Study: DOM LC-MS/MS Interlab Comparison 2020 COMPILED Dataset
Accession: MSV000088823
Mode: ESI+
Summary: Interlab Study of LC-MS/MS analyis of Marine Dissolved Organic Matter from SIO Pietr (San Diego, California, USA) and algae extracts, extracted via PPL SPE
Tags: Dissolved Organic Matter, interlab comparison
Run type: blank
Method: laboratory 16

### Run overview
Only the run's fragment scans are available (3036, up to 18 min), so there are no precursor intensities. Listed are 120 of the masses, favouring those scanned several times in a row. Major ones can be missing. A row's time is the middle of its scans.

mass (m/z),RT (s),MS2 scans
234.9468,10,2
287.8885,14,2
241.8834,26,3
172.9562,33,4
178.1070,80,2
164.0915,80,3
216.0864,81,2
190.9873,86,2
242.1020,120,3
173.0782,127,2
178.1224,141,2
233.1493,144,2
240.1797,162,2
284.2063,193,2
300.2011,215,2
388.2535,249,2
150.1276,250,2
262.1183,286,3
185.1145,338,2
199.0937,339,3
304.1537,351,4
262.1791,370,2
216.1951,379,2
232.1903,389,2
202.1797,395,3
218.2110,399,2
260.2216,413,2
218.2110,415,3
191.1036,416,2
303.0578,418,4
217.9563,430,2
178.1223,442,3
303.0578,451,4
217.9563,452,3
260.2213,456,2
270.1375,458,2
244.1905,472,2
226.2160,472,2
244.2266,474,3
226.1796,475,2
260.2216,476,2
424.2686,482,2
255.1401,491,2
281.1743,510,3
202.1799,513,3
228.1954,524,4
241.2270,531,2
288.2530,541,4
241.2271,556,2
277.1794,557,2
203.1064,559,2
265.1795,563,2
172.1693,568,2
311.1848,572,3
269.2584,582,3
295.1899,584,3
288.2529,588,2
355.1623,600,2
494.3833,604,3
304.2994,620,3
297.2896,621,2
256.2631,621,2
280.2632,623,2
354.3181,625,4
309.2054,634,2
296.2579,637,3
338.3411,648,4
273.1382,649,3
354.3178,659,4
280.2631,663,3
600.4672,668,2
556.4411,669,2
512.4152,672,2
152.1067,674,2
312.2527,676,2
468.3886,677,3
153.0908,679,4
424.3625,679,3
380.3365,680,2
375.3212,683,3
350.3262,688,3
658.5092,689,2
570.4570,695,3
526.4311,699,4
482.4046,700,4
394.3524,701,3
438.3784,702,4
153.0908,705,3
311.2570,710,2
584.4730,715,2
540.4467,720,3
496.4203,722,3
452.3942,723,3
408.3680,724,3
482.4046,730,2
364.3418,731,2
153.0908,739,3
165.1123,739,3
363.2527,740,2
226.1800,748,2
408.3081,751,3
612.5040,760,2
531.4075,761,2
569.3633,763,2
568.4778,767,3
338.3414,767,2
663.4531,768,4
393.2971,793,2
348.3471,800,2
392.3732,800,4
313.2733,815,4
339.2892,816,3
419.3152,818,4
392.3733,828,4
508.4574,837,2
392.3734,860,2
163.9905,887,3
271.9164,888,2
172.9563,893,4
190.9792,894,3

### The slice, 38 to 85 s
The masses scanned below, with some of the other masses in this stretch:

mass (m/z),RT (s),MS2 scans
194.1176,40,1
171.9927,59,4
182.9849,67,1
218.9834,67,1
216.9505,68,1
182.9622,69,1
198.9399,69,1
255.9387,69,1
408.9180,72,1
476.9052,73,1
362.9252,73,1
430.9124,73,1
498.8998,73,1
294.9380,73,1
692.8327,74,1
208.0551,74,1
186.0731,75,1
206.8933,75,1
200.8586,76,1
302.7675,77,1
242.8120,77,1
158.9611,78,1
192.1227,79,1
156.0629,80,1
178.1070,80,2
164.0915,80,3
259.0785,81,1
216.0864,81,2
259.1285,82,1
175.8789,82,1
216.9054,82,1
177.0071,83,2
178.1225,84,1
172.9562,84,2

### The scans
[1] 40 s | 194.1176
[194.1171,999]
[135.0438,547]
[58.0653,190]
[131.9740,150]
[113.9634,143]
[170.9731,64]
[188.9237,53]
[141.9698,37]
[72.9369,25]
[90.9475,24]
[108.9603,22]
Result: C11H16NO2+; most likely C11H15NO2 as [M+H]+. No structure assigned.
Assigned peaks:
  58.0653 C3H8N+
  135.0438 C8H7O2+ (C3H9N lost)
  194.1171 precursor
Chance of each structure for C11H15NO2 [M+H]+:
  1,3-Benzodioxolylbutanamine, CCC(N)Cc1ccc2c(c1)OCO2: 0.09
  CNC(C)Cc1cccc(C(=O)O)c1 (in silico): 0.03
  other: 0.88

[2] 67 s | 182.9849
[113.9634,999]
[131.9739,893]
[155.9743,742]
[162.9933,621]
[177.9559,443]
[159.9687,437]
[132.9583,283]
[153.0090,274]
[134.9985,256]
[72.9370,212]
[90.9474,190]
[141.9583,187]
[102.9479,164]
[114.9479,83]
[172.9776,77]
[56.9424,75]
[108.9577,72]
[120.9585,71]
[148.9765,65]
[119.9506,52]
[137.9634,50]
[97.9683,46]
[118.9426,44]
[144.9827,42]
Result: Reads as inorganic or metal-containing ion.

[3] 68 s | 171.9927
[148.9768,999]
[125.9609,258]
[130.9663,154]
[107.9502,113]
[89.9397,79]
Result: Reads as inorganic or metal-containing ion.

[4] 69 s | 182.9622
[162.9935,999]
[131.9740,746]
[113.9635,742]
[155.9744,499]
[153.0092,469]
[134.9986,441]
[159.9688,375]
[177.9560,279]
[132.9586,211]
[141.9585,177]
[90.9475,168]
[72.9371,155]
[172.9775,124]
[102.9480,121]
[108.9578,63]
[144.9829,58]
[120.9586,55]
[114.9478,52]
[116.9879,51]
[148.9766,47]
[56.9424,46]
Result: Reads as inorganic or metal-containing ion.

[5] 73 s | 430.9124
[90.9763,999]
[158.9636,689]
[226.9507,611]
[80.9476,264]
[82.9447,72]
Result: Reads as salt cluster ion.

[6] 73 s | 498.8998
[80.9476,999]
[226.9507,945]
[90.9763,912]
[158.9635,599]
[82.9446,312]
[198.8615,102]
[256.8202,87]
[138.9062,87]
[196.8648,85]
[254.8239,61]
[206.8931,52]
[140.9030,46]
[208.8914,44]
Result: Reads as salt cluster ion.

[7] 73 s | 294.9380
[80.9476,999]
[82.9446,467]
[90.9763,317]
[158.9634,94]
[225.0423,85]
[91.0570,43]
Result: Reads as salt cluster ion.

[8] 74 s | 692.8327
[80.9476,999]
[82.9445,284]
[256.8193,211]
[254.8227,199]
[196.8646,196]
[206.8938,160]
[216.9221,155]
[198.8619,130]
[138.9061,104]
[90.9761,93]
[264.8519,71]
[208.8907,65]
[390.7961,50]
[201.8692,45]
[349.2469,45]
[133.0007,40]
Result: Reads as inorganic or metal-containing ion.

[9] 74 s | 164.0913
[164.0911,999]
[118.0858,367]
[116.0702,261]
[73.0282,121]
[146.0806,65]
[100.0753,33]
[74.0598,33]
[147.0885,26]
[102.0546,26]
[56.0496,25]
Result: The ion is C6H14NO4+. Likely class: Carboxylic acids and derivatives.
Assigned peaks:
  56.0496 C3H6N+
  73.0282 C3H5O2+ (C3H9NO2 lost)
  74.0598 C3H8NO+ (C3H6O3 lost)
  100.0753 C5H10NO+ (CH2O2 + H2O lost)
  102.0546 C4H8NO2+ (C2H6O2 lost)
  116.0702 C5H10NO2+ (CH4O2 lost)
  118.0858 C5H12NO2+ (CH2O2 lost)
  146.0806 C6H12NO3+ (H2O lost)
  164.0911 precursor
Chance of each structure for C6H13NO4 [M+H]+:
  Bicine, O=C(O)CN(CCO)CCO: 0.38
  CC[N+]([O-])(CCO)CC(=O)O (in silico): 0.08
  other: 0.54

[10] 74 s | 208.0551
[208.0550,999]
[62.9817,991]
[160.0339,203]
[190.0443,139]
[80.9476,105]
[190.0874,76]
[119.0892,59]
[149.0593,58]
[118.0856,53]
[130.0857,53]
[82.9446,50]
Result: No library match. No confident formula. Precursor loses H2O to 190.0443.

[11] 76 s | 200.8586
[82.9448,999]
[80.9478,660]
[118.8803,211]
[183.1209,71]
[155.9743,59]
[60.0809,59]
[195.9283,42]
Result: Reads as inorganic or metal-containing ion.

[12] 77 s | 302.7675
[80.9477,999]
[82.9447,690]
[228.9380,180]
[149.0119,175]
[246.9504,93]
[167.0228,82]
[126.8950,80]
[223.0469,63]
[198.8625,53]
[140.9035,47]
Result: Reads as inorganic or metal-containing ion.

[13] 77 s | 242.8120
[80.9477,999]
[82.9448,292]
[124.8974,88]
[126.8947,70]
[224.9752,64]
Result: Reads as inorganic or metal-containing ion.

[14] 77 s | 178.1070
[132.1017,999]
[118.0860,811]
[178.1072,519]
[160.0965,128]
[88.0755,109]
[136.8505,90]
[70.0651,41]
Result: C7H16NO4+; most likely C7H15NO4 as [M+H]+. No structure assigned. Likely class: Carboxylic acids and derivatives.
Assigned peaks:
  70.0651 C4H8N+
  88.0755 C4H10NO+ (C3H6O3 lost)
  118.0860 C5H12NO2+ (C2H4O2 lost)
  132.1017 C6H14NO2+ (CH2O2 lost)
  160.0965 C7H14NO3+ (H2O lost)
  178.1072 precursor
Chance of each structure for C7H15NO4 [M+H]+:
  CC(NC(C)(C)C(=O)O)C(O)O: 0.08
  2-[bis(2-hydroxyethyl)amino]propanoic acid, CC(C(=O)O)N(CCO)CCO (in silico): 0.03
  other: 0.89

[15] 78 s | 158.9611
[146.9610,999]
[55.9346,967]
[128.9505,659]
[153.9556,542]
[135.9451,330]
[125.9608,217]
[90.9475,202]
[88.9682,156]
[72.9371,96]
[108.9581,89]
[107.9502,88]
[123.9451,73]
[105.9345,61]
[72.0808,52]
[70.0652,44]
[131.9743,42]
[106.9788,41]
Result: Reads as inorganic or metal-containing ion.

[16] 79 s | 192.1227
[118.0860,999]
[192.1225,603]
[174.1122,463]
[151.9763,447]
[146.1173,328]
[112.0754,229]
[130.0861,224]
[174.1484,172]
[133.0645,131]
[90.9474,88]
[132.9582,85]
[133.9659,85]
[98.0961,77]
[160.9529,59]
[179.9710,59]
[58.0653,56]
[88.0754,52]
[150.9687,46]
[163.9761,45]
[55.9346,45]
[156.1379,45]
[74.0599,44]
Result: C8H18NO4+; most likely C8H17NO4 as [M+H]+. No structure assigned.
Assigned peaks:
  58.0653 C3H8N+
  74.0599 C3H8NO+
  88.0754 C4H10NO+
  98.0961 C6H12N+ (C2H6O4 lost)
  112.0754 C6H10NO+
  118.0860 C5H12NO2+ (C3H6O2 lost)
  130.0861 C6H12NO2+ (C2H6O2 lost)
  146.1173 C7H16NO2+ (CH2O2 lost)
  174.1122 C8H16NO3+ (H2O lost)
  192.1225 precursor
Chance of each structure for C8H17NO4 [M+H]+:
  CC(C)C(NC(C)C(O)O)C(=O)O: 0.04
  2-[bis(2-hydroxyethyl)amino]butanoic acid, CCC(C(=O)O)N(CCO)CCO: 0.04
  Mycaminose, CC(O)C(O)C(C(O)C=O)N(C)C: 0.04
  other: 0.88

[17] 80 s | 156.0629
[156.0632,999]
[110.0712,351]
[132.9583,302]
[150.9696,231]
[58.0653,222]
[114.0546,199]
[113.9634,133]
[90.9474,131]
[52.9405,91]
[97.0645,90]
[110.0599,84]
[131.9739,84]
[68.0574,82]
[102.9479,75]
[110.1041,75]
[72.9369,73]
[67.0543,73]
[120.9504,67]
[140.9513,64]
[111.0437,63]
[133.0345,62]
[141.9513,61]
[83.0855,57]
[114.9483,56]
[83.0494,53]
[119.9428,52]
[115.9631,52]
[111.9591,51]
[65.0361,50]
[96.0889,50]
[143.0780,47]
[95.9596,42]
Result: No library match. No confident formula.

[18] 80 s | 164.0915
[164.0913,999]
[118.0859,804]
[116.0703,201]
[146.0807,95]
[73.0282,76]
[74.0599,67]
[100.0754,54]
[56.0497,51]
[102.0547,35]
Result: The ion is C6H14NO4+. Likely class: Carboxylic acids and derivatives.
Assigned peaks:
  56.0497 C3H6N+
  73.0282 C3H5O2+ (C3H9NO2 lost)
  74.0599 C3H8NO+ (C3H6O3 lost)
  100.0754 C5H10NO+ (CH2O2 + H2O lost)
  102.0547 C4H8NO2+ (C2H6O2 lost)
  116.0703 C5H10NO2+ (CH4O2 lost)
  118.0859 C5H12NO2+ (CH2O2 lost)
  146.0807 C6H12NO3+ (H2O lost)
  164.0913 precursor
Chance of each structure for C6H13NO4 [M+H]+:
  Bicine, O=C(O)CN(CCO)CCO: 0.38
  CC[N+]([O-])(CCO)CC(=O)O (in silico): 0.08
  other: 0.54

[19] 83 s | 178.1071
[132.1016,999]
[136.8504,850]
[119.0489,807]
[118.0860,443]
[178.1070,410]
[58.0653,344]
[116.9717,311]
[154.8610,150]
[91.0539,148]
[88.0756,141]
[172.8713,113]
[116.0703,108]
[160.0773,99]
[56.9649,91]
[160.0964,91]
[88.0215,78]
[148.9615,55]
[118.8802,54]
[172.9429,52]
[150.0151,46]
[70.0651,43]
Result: C7H16NO4+; most likely C7H15NO4 as [M+H]+. No structure assigned.

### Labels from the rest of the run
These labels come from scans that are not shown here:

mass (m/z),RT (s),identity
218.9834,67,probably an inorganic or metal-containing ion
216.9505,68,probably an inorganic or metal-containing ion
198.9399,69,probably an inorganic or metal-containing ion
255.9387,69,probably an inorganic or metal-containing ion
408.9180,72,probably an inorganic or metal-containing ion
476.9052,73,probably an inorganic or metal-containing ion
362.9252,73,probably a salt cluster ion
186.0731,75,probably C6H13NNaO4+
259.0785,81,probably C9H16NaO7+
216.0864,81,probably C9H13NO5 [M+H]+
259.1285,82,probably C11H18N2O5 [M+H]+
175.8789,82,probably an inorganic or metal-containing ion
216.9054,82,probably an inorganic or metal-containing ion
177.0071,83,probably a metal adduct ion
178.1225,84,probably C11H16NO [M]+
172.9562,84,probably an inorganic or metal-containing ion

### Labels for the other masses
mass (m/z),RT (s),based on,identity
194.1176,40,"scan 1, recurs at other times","probably C11H15NO2 [M+H]+ (perhaps background, or a peak's tail)"
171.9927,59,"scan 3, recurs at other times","probably an inorganic or metal-containing ion (perhaps background, or a peak's tail)"
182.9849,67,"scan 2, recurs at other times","probably an inorganic or metal-containing ion (perhaps background, or a peak's tail)"
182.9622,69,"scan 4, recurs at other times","probably an inorganic or metal-containing ion (perhaps background, or a peak's tail)"
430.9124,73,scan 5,probably a salt cluster ion
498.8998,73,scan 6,probably a salt cluster ion
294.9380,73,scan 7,probably a salt cluster ion
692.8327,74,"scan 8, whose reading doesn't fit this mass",no label
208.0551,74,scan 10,no label
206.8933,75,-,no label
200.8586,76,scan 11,probably an inorganic or metal-containing ion
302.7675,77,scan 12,probably an inorganic or metal-containing ion
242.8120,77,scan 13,probably an inorganic or metal-containing ion
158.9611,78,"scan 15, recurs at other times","probably an inorganic or metal-containing ion (perhaps background, or a peak's tail)"
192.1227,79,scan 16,probably C8H17NO4 [M+H]+
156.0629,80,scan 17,no label
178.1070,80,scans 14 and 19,probably C7H15NO4 [M+H]+
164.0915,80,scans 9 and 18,C6H14NO4+